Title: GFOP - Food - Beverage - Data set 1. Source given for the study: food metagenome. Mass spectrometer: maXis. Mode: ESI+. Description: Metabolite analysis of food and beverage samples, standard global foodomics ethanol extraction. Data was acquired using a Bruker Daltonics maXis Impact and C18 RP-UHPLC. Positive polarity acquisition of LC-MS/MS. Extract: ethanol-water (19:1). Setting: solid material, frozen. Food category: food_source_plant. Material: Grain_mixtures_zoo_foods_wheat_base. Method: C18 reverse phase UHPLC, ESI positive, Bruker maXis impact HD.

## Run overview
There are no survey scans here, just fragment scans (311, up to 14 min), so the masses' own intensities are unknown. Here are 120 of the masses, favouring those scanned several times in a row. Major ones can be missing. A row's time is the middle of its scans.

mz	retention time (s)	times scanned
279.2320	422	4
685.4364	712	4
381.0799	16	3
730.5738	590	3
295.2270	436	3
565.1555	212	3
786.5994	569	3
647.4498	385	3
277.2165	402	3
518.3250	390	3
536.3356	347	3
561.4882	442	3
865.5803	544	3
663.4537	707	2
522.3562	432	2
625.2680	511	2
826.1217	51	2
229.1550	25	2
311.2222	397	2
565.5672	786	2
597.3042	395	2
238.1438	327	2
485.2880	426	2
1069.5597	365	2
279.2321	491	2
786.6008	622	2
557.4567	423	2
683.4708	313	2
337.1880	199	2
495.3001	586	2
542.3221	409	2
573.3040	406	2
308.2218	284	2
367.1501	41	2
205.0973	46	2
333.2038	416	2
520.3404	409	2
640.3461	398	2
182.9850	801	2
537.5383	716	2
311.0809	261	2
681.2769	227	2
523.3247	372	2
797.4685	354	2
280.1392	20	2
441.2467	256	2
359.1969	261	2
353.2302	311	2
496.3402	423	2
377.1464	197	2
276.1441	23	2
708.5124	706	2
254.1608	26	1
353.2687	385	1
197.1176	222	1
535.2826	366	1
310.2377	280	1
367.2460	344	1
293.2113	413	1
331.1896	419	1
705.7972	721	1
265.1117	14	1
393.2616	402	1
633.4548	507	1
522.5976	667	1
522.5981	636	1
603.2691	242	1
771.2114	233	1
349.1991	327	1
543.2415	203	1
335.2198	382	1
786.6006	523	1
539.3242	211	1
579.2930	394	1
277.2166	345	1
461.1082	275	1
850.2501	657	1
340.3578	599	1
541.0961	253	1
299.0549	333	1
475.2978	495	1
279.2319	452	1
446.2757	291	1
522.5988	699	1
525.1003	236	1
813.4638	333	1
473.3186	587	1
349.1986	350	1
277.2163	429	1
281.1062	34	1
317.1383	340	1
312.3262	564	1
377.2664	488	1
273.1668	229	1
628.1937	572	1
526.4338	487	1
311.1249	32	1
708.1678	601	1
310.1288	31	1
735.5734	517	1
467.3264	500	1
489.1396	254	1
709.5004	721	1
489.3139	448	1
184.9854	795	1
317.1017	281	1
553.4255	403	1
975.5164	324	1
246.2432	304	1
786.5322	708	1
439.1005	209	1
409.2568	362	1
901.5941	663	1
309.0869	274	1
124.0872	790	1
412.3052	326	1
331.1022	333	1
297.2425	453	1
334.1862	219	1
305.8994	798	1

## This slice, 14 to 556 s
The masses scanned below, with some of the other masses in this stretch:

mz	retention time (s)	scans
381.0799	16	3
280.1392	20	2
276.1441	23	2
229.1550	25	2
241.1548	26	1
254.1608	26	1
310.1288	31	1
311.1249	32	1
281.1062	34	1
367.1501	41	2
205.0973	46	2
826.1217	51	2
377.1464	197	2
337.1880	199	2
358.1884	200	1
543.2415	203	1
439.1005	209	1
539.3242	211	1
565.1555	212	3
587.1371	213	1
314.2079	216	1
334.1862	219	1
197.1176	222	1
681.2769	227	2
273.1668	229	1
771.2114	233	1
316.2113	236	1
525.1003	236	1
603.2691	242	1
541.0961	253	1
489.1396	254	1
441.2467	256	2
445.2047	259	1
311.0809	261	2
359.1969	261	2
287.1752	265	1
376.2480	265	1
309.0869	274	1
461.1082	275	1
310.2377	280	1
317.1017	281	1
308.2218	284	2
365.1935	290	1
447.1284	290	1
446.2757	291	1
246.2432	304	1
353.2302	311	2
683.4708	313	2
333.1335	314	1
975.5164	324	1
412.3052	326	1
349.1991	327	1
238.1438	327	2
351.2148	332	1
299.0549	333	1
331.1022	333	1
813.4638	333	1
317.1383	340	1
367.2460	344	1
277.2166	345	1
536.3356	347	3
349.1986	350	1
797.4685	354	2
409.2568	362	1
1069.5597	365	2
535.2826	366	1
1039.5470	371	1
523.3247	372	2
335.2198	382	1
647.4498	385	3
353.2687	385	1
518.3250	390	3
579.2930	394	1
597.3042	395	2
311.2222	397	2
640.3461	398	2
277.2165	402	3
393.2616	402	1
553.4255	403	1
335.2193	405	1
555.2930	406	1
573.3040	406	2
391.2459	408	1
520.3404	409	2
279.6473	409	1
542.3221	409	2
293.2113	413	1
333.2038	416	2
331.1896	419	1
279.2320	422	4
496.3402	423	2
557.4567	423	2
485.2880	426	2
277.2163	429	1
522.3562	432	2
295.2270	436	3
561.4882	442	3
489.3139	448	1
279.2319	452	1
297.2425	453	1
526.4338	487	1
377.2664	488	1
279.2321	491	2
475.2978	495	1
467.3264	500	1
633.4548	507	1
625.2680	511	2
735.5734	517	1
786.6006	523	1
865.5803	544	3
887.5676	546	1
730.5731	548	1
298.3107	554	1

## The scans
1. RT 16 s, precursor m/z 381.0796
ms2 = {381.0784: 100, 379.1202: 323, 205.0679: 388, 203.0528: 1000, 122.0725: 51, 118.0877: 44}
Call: Likely formula C15H18O10 ([M+Na]+, ion C15H18NaO10+). A better scan would help confirm this.
Fragment ions:
- 381.0784 = precursor
- 203.0528 = C6H12NaO6+ loss of C9H6O4

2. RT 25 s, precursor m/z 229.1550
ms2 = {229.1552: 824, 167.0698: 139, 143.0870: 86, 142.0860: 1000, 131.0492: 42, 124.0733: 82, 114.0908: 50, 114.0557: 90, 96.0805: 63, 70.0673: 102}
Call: Ion formula C11H21N2O3+; adduct and structure open. A better scan would help confirm this.
Fragment ions:
- 229.1552 = precursor
- 142.0860 = C7H12NO2+ loss of C4H9NO
- 114.0908 = C6H12NO+ loss of C5H9NO2
- 114.0557 = C5H8NO2+ loss of C6H13NO
- 96.0805 = C6H10N+ loss of C5H11NO3

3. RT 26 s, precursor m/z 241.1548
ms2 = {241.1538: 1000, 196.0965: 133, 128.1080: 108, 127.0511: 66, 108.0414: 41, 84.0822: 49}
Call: Likely formula C12H20N2O3 ([M+H]+, ion C12H21N2O3+).
Fragment ions:
- 241.1538 = precursor
- 196.0965 = C10H14NO3+ loss of C2H7N
- 128.1080 = C7H14NO+ loss of C5H7NO2
- 127.0511 = C5H7N2O2+ loss of C7H14O

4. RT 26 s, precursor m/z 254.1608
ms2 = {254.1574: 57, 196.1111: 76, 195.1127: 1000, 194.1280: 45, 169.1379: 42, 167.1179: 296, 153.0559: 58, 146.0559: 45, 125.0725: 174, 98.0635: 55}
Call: Tentatively Verpacamide A, NC(N)=NCCCC1NC(=O)C2CCCN2C1=O or a related isomer (C11H19N5O2, [M+H]+). A better scan would help confirm this.
Fragment ions:
- 195.1127 = C10H15N2O2+ loss of CH5N3
- 167.1179 = C9H15N2O+ loss of C2H5N3O

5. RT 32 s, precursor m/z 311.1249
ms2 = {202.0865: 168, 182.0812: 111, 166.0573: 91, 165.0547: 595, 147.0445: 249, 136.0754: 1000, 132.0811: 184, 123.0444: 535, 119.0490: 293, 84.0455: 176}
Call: Likely Glutamyltyrosine, NC(CCC(=O)NC(Cc1ccc(O)cc1)C(=O)O)C(=O)O (C14H18N2O6, [M+H]+).
Possible structures for C14H18N2O6 [M+H]+ (probability):
- Glutamyltyrosine, NC(CCC(=O)NC(Cc1ccc(O)cc1)C(=O)O)C(=O)O: 0.86
- not listed: 0.14
Fragment ions:
- 202.0865 = C12H12NO2+ loss of C2H7NO4
- 182.0812 = C9H12NO3+ loss of C5H7NO3
- 165.0547 = C9H9O3+ loss of C5H10N2O3
- 147.0445 = C9H7O2+ loss of C5H12N2O4
- 136.0754 = C8H10NO+ tyrosine immonium
- 132.0811 = C9H10N+ loss of C5H9NO6
- 123.0444 = C7H7O2+ loss of C7H12N2O4
- 119.0490 = C8H7O+ loss of C6H12N2O5
- 84.0455 = C4H6NO+

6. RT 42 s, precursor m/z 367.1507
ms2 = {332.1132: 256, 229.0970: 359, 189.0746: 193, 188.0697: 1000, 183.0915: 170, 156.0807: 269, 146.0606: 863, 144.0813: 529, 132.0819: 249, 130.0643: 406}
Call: Likely 1-beta-D-Glucopyranosyl-L-tryptophan, NC(Cc1cn(C2OC(CO)C(O)C(O)C2O)c2ccccc12)C(=O)O (C17H22N2O7, [M+H]+).
Possible structures for C17H22N2O7 [M+H]+ (probability):
- 1-beta-D-Glucopyranosyl-L-tryptophan, NC(Cc1cn(C2OC(CO)C(O)C(O)C2O)c2ccccc12)C(=O)O: 0.71
- Tryptophan 2-C-mannoside, NC(Cc1c(C2OC(CO)C(O)C(O)C2O)[nH]c2ccccc12)C(=O)O: 0.09
- not listed: 0.20
Fragment ions:
- 332.1132 = C17H18NO6+ loss of H2O + NH3
- 229.0970 = C13H13N2O2+ loss of C4H10O5
- 183.0915 = C12H11N2+ loss of C5H12O7
- 156.0807 = C11H10N+
- 146.0606 = C9H8NO+
- 144.0813 = C10H10N+
- 132.0819 = C9H10N+

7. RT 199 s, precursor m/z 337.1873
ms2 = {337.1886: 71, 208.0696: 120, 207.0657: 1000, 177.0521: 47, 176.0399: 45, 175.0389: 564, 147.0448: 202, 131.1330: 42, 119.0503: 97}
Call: Tentatively Sinapoylagmatine, COc1cc(C=CC(=O)NCCCCN=C(N)N)cc(OC)c1O (C16H24N4O4, [M+H]+).
Possible structures for C16H24N4O4 [M+H]+ (probability):
- Sinapoylagmatine, COc1cc(C=CC(=O)NCCCCN=C(N)N)cc(OC)c1O: 0.66
- not listed: 0.34
Fragment ions:
- 337.1886 = precursor
- 207.0657 = C11H11O4+ loss of C5H14N4
- 175.0389 = C10H7O3+ loss of C6H18N4O
- 147.0448 = C9H7O2+ loss of C7H18N4O2
- 119.0503 = C8H7O+

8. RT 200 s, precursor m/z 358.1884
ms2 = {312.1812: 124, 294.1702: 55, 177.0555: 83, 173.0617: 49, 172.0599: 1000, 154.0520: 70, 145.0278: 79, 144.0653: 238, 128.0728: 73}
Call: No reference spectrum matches. No confident formula. Low-mass fragments fit 144.0653 C6H10NO3+.

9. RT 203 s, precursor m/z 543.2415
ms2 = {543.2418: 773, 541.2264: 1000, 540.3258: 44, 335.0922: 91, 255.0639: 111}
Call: Ion formula C24H40NaO12+; adduct and structure open. This ion alone may not settle the call.

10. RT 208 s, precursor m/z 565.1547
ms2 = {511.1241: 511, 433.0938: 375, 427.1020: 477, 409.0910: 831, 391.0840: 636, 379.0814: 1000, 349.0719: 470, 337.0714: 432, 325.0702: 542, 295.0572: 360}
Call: Ion formula C26H29O14+; adduct and structure open.

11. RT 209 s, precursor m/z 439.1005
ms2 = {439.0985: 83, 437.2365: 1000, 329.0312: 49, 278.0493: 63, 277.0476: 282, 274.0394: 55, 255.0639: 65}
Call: Ion formula C21H20NaO9+; adduct and structure open. Some main peaks are unassigned, so the spectrum may be mixed.

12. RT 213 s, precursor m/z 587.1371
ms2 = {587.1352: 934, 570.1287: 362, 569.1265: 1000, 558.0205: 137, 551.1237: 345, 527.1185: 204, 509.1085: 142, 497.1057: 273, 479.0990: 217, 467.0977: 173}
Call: Tentatively Schaftoside, O=c1cc(-c2ccc(O)cc2)oc2c(C3OCC(O)C(O)C3O)c(O)c(C3OC(CO)C(O)C(O)C3O)c(O)c12 (C26H28O14, [M+Na]+).
Possible structures for C26H28O14 [M+Na]+ (probability):
- Schaftoside, O=c1cc(-c2ccc(O)cc2)oc2c(C3OCC(O)C(O)C3O)c(O)c(C3OC(CO)C(O)C(O)C3O)c(O)c12: 0.60
- Isoschaftoside, O=c1cc(-c2ccc(O)cc2)oc2c(C3OC(CO)C(O)C(O)C3O)c(O)c(C3OCC(O)C(O)C3O)c(O)c12: 0.11
- COc1ccc(-c2cc(=O)c3c(O)c(C4OCC(O)C(O)C4O)c(O)c(C4OCC(O)C(O)C4O)c3o2)cc1O: 0.03
- not listed: 0.26
Fragment ions:
- 587.1352 = precursor
- 569.1265 = C26H26NaO13+ loss of H2O
- 509.1085 = C26H21O11+
- 497.1057 = C23H22NaO11+ loss of C3H6O3
- 479.0990 = C25H19O10+
- 467.0977 = C24H19O10+

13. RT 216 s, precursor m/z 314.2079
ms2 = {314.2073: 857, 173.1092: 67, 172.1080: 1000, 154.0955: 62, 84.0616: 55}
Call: Tentatively CC(C)=CCCC(C(=O)O)C1CN(CC(O)CCO)C(=N)N1 (C15H27N3O4, [M+H]+).
Possible structures for C15H27N3O4 [M+H]+ (probability):
- CC(C)=CCCC(C(=O)O)C1CN(CC(O)CCO)C(=N)N1: 0.53
- not listed: 0.47
Fragment ions:
- 314.2073 = precursor
- 172.1080 = C7H14N3O2+ loss of C8H14O2

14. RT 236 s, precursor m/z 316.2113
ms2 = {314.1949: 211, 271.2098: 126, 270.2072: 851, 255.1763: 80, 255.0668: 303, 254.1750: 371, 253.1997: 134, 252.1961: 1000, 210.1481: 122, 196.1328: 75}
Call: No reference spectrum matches. Candidate ion formulas, none certain: C16H30NO5+, score 0.57. If right, neutral C16H29NO5, [M+H]+. Under C16H30NO5+: fragments: 270.2072 C15H28NO3+, 254.1750 C14H24NO3+, 252.1961 C15H26NO2+, 196.1328 C11H18NO2+. Precursor loses CH2O2 to 270.2072, CH2O2 + H2O to 252.1961.

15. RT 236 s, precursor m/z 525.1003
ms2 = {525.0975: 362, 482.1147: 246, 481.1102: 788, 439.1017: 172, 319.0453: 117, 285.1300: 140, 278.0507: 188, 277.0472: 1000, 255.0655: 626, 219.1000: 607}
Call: [M+Na]+ of C24H22O12; probably Malonyldaidzin, O=C(O)CC(=O)OCC1OC(Oc2ccc3c(=O)c(-c4ccc(O)cc4)coc3c2)C(O)C(O)C1O or a near isomer.
Possible structures for C24H22O12 [M+Na]+ (probability):
- Malonyldaidzin, O=C(O)CC(=O)OCC1OC(Oc2ccc3c(=O)c(-c4ccc(O)cc4)coc3c2)C(O)C(O)C1O: 0.21
- O=C(O)CC(=O)OCC1OC(Oc2cc(O)c3c(=O)c(-c4ccccc4)coc3c2)C(O)C(O)C1O: 0.13
- not listed: 0.66
Fragment ions:
- 525.0975 = precursor
- 481.1102 = C23H22NaO10+ loss of CO2
- 439.1017 = C21H20NaO9+ loss of C3H2O3
- 319.0453 = C15H11O8+
- 277.0472 = C15H10NaO4+
- 255.0655 = C15H11O4+

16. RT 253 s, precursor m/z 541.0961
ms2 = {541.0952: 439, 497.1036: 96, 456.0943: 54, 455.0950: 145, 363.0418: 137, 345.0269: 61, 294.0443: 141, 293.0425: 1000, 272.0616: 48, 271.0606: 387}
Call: [M+Na]+ of C24H22O13; probably Malonylgenistin, O=C(O)CC(=O)OCC1OC(Oc2cc(O)c3c(=O)c(-c4ccc(O)cc4)coc3c2)C(O)C(O)C1O or a near isomer.
Possible structures for C24H22O13 [M+Na]+ (probability):
- Malonylgenistin, O=C(O)CC(=O)OCC1OC(Oc2cc(O)c3c(=O)c(-c4ccc(O)cc4)coc3c2)C(O)C(O)C1O: 0.23
- O=C(O)CC(=O)OCC1OC(Oc2cc(O)c3c(=O)cc(-c4ccc(O)cc4)oc3c2)C(O)C(O)C1O: 0.16
- not listed: 0.61
Fragment ions:
- 541.0952 = precursor
- 455.0950 = C21H20NaO10+ loss of C3H2O3
- 293.0425 = C15H10NaO5+
- 271.0606 = C15H11O5+

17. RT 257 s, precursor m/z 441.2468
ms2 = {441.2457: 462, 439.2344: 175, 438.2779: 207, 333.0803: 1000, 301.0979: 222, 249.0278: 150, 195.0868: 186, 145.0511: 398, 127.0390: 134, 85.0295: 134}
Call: Ion formula C21H38NaO8+; adduct and structure open. A better scan would help confirm this. Some main peaks are unassigned, so the spectrum may be mixed.

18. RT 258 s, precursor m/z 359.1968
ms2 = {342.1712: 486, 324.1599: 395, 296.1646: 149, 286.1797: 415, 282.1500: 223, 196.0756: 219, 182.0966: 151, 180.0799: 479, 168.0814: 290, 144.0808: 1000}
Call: Likely formula C20H26N2O4 ([M+H]+, ion C20H27N2O4+).
Possible structures for C20H26N2O4 [M+H]+ (probability):
- O=C(O)CCCCCCCC1NC(C(=O)O)Cc2c1[nH]c1ccccc21 (in silico): 0.15
- not listed: 0.85
Fragment ions:
- 342.1712 = C20H24NO4+ loss of NH3
- 324.1599 = C20H22NO3+ loss of H2O + NH3
- 296.1646 = C19H22NO2+ loss of CH5NO2
- 282.1500 = C18H20NO2+ loss of C2H7NO2
- 196.0756 = C13H10NO+ loss of C7H17NO3
- 182.0966 = C13H12N+ loss of C7H15NO4
- 168.0814 = C12H10N+ loss of C8H17NO4
- 144.0808 = C10H10N+

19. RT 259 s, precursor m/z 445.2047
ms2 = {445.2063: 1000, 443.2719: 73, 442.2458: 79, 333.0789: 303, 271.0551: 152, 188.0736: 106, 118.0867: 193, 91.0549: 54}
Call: Ion formula C19H34NaO10+; adduct and structure open. A better scan would help confirm this.

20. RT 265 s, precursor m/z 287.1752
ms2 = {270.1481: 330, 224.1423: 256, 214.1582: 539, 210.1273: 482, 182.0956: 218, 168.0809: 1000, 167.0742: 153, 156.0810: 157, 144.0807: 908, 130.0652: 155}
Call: Tentatively CCCCCC1NC(C(=O)O)Cc2c1[nH]c1ccccc21 or a related isomer (C17H22N2O2, [M+H]+).
Possible structures for C17H22N2O2 [M+H]+ (probability):
- CCCCCC1NC(C(=O)O)Cc2c1[nH]c1ccccc21: 0.39
- not listed: 0.61
Fragment ions:
- 210.1273 = C15H16N+ loss of C2H7NO2
- 168.0809 = C12H10N+ loss of C5H13NO2
- 167.0742 = C12H9N+•
- 156.0810 = C11H10N+ loss of C6H13NO2
- 144.0807 = C10H10N+ loss of C7H13NO2
- 130.0652 = C9H8N+ loss of C8H15NO2

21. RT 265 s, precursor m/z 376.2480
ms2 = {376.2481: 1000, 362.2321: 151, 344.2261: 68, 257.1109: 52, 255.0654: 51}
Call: Ion formula probably C22H34NO4+.

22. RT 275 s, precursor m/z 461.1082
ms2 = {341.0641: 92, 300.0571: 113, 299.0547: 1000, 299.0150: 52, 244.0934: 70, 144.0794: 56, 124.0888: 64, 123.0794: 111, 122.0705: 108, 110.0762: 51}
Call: Ion formula probably C22H21O11+. This ion alone may not settle the call.
Fragment ions:
- 299.0547 = C16H11O6+ loss of C6H10O5

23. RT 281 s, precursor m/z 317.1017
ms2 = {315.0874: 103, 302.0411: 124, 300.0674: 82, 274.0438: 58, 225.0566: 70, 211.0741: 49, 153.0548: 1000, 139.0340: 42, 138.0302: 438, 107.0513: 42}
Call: Likely formula C17H16O6 ([M+H]+, ion C17H17O6+). A better scan would help confirm this.
Possible structures for C17H16O6 [M+H]+ (probability):
- COc1cc(C2COc3cc(O)ccc3C2=O)cc(OC)c1O: 0.08
- violanone, COc1ccc(C2COc3cc(O)ccc3C2=O)c(OC)c1O: 0.08
- COc1cc(C2COc3cc(O)ccc3C2=O)cc(O)c1OC (in silico): 0.07
- not listed: 0.77
Fragment ions:
- 153.0548 = C8H9O3+ loss of C9H8O3

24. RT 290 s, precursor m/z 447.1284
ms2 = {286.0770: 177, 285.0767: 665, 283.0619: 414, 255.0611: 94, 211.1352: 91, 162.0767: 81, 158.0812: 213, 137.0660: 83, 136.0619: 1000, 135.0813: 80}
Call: Ion formula C22H23O10+; adduct and structure open. A better scan would help confirm this.

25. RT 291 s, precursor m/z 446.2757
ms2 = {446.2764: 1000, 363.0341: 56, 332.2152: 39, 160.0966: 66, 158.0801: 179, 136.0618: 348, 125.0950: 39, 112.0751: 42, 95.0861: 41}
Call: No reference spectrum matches. No confident formula. Low-mass fragments fit 136.0618 C5H6N5+, 95.0861 C7H11+. Possible markers: 136.0618 (protonated adenine).

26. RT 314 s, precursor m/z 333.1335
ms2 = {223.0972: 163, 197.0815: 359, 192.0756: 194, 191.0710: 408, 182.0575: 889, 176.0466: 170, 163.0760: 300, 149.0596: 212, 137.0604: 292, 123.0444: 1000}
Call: Tentatively COc1cc(C2COc3cc(O)ccc3C2)c(O)c(OC)c1OC or a related isomer (C18H20O6, [M+H]+). Likely class: Isoflavonoids.
Possible structures for C18H20O6 [M+H]+ (probability):
- COc1cc(C2COc3cc(O)ccc3C2)c(O)c(OC)c1OC: 0.10
- 5'-Hydroxy-3'-methoxysativan, COc1c(O)cc(C2COc3cc(O)ccc3C2)c(OC)c1OC: 0.08
- Lonchocarpan, COc1cc(O)c(OC)c(OC)c1C1COc2cc(O)ccc2C1: 0.08
- COc1cc(O)c(C2COc3cc(O)ccc3C2)c(OC)c1OC (in silico): 0.03
- not listed: 0.71
Fragment ions:
- 223.0972 = C12H15O4+ loss of C6H6O2
- 197.0815 = C10H13O4+ loss of C8H8O2
- 191.0710 = C11H11O3+ loss of C7H10O3
- 182.0575 = C9H10O4+•
- 176.0466 = C10H8O3+•
- 163.0760 = C10H11O2+ loss of C8H10O4
- 149.0596 = C9H9O2+ loss of C9H12O4
- 137.0604 = C8H9O2+ loss of C10H12O4
- 123.0444 = C7H7O2+

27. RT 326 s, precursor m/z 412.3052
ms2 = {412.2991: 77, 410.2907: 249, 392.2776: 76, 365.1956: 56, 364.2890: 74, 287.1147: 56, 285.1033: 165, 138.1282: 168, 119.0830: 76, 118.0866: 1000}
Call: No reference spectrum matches. Candidate ion formulas, none certain: C23H42NO5+, score 0.39. Low-mass fragments fit 138.1282 C9H16N+, 118.0866 C5H12NO2+.

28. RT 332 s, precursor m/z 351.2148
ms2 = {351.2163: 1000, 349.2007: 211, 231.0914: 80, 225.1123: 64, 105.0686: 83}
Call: Ion formula C18H32NaO5+; adduct and structure open. This ion alone may not settle the call.

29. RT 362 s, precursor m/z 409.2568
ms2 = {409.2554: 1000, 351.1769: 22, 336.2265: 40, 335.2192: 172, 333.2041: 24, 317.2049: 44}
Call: Ion formula probably C21H38NaO6+.
Fragment ions:
- 409.2554 = precursor
- 335.2192 = C18H32NaO4+ loss of C3H6O2
- 333.2041 = C18H30NaO4+ loss of C3H8O2

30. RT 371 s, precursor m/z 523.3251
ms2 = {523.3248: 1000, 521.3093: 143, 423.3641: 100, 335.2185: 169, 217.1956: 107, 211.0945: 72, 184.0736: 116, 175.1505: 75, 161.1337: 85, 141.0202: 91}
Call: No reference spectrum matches. No confident formula.

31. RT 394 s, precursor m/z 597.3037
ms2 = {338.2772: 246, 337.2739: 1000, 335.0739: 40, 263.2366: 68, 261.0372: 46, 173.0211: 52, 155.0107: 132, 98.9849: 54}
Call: Tentatively the lipid LPI 18:2 (C27H49O12P, [M+H]+).
Fragment ions:
- 337.2739 = C21H37O3+
- 335.0739 = C9H20O11P+
- 263.2366 = C18H31O+
- 261.0372 = C6H14O9P+
- 173.0211 = C3H10O6P+
- 155.0107 = C3H8O5P+
- 98.9849 = H4O4P+

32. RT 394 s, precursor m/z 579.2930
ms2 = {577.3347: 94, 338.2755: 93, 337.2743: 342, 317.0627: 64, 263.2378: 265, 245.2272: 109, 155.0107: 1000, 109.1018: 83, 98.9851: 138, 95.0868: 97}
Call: Comes out with scan 31, and together they fit one molecule, C27H49O12P, as [M+H]+ there and [M+H-H2O]+ here. That would make the ion C27H48O11P+.
Fragment ions:
- 337.2743 = C21H37O3+
- 263.2378 = C18H31O+
- 245.2272 = C18H29+
- 155.0107 = C3H8O5P+
- 109.1018 = C8H13+
- 98.9851 = H4O4P+

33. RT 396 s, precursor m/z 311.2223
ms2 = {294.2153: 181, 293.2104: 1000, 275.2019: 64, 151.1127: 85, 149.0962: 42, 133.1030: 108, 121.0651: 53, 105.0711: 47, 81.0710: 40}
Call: Ion formula C18H31O4+; adduct and structure open.

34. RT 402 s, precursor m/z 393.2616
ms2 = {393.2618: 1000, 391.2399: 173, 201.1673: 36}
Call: Ion formula probably C21H38NaO5+. A better scan would help confirm this.

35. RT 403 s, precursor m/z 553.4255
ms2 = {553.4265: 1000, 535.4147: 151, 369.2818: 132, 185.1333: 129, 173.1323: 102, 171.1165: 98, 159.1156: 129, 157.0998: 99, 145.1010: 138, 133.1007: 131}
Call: Ion formula C36H57O4+; adduct and structure open. A better scan would help confirm this.

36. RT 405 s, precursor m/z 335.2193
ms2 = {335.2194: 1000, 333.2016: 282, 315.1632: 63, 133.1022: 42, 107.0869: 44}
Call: Ion formula C18H32NaO4+; adduct and structure open. This ion alone may not settle the call.

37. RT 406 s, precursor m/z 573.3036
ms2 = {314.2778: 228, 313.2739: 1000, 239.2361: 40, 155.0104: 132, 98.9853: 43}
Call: Probably LPI 16:0, C25H49O12P, as [M+H]+.
Fragment ions:
- 313.2739 = C19H37O3+
- 155.0104 = C3H8O5P+
- 98.9853 = H4O4P+

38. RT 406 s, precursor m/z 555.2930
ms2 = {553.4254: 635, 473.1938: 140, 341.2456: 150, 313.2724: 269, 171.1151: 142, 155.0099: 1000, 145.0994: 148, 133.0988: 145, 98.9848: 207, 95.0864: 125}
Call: Ion formula probably C25H48O11P+. A better scan would help confirm this.

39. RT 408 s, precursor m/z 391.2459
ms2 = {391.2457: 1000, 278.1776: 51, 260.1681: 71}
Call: Ion formula probably C21H36NaO5+. A better scan would help confirm this.

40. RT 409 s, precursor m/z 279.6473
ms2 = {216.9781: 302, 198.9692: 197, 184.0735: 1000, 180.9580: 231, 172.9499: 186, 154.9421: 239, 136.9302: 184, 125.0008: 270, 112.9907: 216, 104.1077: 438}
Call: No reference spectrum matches. No confident formula.

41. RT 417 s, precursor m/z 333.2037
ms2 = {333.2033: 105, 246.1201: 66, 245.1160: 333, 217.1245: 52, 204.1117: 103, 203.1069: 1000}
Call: Ion formula probably C18H30NaO4+. This ion alone may not settle the call. Some main peaks are unassigned, so the spectrum may be mixed.

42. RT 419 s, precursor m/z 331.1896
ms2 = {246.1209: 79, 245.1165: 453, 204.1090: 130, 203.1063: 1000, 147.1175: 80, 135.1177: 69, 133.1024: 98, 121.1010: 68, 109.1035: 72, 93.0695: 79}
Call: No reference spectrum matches. No confident formula. Low-mass fragments fit 147.1175 C11H15+, 121.1010 C9H13+.

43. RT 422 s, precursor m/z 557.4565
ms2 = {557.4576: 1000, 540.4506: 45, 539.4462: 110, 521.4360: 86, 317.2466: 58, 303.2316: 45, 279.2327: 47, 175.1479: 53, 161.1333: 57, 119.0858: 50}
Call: Ion formula probably C36H61O4+.
Fragment ions:
- 557.4576 = precursor
- 539.4462 = C36H59O3+ loss of H2O
- 521.4360 = C36H57O2+ loss of 2 H2O
- 303.2316 = C20H31O2+
- 279.2327 = C18H31O2+
- 175.1479 = C13H19+
- 161.1333 = C12H17+
- 119.0858 = C9H11+

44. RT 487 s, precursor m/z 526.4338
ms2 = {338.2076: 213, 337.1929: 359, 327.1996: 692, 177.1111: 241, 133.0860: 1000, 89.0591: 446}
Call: Ion formula probably C27H60NO8+. A better scan would help confirm this.

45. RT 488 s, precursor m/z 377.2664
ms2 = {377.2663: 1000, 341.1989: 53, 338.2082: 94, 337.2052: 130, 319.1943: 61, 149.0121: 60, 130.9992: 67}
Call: Ion formula C21H38NaO4+; adduct and structure open. This ion alone may not settle the call.

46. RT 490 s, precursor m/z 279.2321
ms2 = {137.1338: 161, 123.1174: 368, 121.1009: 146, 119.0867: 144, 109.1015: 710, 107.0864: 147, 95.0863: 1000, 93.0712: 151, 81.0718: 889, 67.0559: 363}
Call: Ion formula C18H31O2+; adduct and structure open. A better scan would help confirm this.
Fragment ions:
- 123.1174 = C9H15+ loss of C9H16O2
- 121.1009 = C9H13+ loss of C9H18O2
- 119.0867 = C9H11+ loss of C9H20O2
- 109.1015 = C8H13+ loss of C10H18O2
- 107.0864 = C8H11+ loss of C10H20O2
- 95.0863 = C7H11+ loss of C11H20O2

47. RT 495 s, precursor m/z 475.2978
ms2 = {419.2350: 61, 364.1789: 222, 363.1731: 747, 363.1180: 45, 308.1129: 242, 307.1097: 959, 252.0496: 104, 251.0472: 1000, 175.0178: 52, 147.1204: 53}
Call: Likely formula C28H43O4P ([M+H]+, ion C28H44O4P+). Likely class: Organic phosphoric acids and derivatives.
Fragment ions:
- 419.2350 = C24H36O4P+ loss of C4H8
- 363.1731 = C20H28O4P+ loss of C8H16
- 307.1097 = C16H20O4P+ loss of C12H24
- 251.0472 = C12H12O4P+

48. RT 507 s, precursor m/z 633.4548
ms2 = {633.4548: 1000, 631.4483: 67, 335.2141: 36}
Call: Ion formula probably C32H66NaO10+. This ion alone may not settle the call.

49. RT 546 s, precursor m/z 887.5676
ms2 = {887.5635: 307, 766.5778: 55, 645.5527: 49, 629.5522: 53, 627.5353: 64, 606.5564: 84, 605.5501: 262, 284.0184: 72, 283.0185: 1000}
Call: Ion formula probably C47H84O13P+. A better scan would help confirm this.

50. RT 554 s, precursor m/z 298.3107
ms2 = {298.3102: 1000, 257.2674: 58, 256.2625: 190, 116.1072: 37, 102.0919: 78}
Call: Ion formula C19H40NO+; adduct and structure open. A better scan would help confirm this.

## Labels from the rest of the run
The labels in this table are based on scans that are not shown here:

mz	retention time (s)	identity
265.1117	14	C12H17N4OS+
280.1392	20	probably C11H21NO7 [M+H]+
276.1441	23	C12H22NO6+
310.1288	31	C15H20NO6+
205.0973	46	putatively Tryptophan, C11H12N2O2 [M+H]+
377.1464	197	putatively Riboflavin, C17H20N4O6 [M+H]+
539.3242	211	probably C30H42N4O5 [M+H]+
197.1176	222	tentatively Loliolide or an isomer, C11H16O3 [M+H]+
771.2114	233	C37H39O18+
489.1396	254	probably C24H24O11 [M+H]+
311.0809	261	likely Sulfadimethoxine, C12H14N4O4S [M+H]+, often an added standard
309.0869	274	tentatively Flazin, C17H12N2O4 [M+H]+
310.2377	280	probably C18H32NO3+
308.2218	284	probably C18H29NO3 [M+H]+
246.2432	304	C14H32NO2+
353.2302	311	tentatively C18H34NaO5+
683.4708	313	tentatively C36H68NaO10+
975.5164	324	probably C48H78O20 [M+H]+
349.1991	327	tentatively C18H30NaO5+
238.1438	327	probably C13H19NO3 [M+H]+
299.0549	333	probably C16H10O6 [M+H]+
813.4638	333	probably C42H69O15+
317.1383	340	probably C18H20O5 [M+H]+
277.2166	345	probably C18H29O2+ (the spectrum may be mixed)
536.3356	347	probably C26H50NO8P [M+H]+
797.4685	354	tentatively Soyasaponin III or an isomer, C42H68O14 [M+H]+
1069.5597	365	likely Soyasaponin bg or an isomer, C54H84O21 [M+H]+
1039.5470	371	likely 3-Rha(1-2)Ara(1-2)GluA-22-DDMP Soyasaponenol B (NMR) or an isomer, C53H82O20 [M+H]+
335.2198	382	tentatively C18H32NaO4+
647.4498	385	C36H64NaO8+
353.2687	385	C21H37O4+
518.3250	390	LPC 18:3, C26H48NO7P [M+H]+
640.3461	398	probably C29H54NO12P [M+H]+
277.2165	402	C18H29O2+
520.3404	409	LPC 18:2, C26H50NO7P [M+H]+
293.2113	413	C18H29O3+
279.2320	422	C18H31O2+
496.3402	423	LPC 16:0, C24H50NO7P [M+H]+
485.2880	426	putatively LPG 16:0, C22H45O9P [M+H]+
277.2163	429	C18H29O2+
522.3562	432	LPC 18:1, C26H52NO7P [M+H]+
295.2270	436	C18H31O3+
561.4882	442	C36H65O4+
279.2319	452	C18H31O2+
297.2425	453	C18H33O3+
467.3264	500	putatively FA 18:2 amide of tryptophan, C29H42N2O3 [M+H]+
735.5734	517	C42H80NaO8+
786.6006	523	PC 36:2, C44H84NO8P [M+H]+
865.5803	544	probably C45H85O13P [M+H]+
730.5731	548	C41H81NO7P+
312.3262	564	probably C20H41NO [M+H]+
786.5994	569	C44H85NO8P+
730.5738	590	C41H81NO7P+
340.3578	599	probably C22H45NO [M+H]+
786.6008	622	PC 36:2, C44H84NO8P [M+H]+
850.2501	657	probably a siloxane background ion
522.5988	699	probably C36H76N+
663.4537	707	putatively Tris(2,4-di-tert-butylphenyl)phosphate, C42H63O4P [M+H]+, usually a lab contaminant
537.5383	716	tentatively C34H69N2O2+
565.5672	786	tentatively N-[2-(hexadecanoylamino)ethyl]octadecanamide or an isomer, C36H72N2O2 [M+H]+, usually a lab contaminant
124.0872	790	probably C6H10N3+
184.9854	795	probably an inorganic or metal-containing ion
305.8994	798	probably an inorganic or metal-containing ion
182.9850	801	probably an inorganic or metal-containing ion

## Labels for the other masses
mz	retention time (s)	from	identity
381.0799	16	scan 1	probably C15H18O10 [M+Na]+
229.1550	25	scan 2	probably C11H21N2O3+
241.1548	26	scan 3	probably C12H20N2O3 [M+H]+
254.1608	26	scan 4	tentatively Verpacamide A or an isomer, C11H19N5O2 [M+H]+
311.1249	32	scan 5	likely Glutamyltyrosine, C14H18N2O6 [M+H]+
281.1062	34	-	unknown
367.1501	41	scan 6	likely 1-beta-D-Glucopyranosyl-L-tryptophan, C17H22N2O7 [M+H]+
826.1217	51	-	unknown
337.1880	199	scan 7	tentatively Sinapoylagmatine, C16H24N4O4 [M+H]+
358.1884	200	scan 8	unknown
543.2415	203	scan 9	probably C24H40NaO12+
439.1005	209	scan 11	probably C21H20NaO9+ (the spectrum may be mixed)
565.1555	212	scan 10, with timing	probably [M+H]+ of the molecule that gives 587.1371 (tentatively Schaftoside)
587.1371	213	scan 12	tentatively Schaftoside, C26H28O14 [M+Na]+
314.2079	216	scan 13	tentatively CC(C)=CCCC(C(=O)O)C1CN(CC(O)CCO)C(=N)N1, C15H27N3O4 [M+H]+
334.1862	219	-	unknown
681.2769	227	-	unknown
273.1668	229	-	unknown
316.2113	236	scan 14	unknown
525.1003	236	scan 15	likely Malonyldaidzin or an isomer, C24H22O12 [M+Na]+
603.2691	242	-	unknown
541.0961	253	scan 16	likely Malonylgenistin or an isomer, C24H22O13 [M+Na]+
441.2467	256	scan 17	probably C21H38NaO8+ (the spectrum may be mixed)
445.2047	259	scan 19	probably C19H34NaO10+
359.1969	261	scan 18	probably C20H26N2O4 [M+H]+
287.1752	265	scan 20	tentatively CCCCCC1NC(C(=O)O)Cc2c1[nH]c1ccccc21 or an isomer, C17H22N2O2 [M+H]+
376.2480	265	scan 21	tentatively C22H34NO4+
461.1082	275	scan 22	tentatively C22H21O11+
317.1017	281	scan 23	probably C17H16O6 [M+H]+
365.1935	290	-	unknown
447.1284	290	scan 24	probably C22H23O10+
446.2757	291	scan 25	unknown
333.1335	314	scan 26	tentatively COc1cc(C2COc3cc(O)ccc3C2)c(O)c(OC)c1OC or an isomer, C18H20O6 [M+H]+
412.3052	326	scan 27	unknown
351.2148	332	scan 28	probably C18H32NaO5+
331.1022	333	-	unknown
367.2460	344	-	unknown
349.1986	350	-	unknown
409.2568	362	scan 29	tentatively C21H38NaO6+
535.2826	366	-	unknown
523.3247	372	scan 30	unknown
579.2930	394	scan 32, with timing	probably [M+H-H2O]+ of the molecule that gives 597.3042 (tentatively LPI 18:2)
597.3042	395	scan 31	tentatively LPI 18:2, C27H49O12P [M+H]+
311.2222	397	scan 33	probably C18H31O4+
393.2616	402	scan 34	tentatively C21H38NaO5+
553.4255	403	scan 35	probably C36H57O4+
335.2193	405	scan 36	probably C18H32NaO4+
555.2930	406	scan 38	tentatively C25H48O11P+
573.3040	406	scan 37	likely LPI 16:0, C25H49O12P [M+H]+
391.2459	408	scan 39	tentatively C21H36NaO5+
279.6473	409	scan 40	unknown
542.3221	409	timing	probably [M+Na]+ of the molecule that gives 520.3404 (LPC 18:2)
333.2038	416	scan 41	tentatively C18H30NaO4+ (the spectrum may be mixed)
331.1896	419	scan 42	unknown
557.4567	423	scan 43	tentatively C36H61O4+
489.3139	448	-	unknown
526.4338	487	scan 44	tentatively C27H60NO8+
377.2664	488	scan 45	probably C21H38NaO4+
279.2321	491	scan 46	probably C18H31O2+
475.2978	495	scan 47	probably C28H43O4P [M+H]+
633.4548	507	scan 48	tentatively C32H66NaO10+
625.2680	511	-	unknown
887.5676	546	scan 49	tentatively C47H84O13P+
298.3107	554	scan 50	probably C19H40NO+
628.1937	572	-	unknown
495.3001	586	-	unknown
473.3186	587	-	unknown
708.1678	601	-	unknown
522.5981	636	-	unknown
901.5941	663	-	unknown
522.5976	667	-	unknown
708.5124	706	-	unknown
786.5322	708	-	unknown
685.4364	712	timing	probably [M+Na]+ of the molecule that gives 663.4537 (putatively Tris(2,4-di-tert-butylphenyl)phosphate), usually a lab contaminant
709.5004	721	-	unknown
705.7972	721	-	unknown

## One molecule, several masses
- At 213 s, 2 masses probably come from one molecule, tentatively Schaftoside (C26H28O14): 587.1371 [M+Na]+ and 565.1555 [M+H]+.
- At 395 s, 2 masses probably come from one molecule, tentatively LPI 18:2 (C27H49O12P): 597.3042 [M+H]+ and 579.2930 [M+H-H2O]+.
- At 409 s, 2 masses probably come from one molecule, LPC 18:2 (C26H50NO7P): 520.3404 [M+H]+ and 542.3221 [M+Na]+.
- At 707 s, 2 masses probably come from one molecule, putatively Tris(2,4-di-tert-butylphenyl)phosphate (C42H63O4P), usually a lab contaminant: 663.4537 [M+H]+ and 685.4364 [M+Na]+.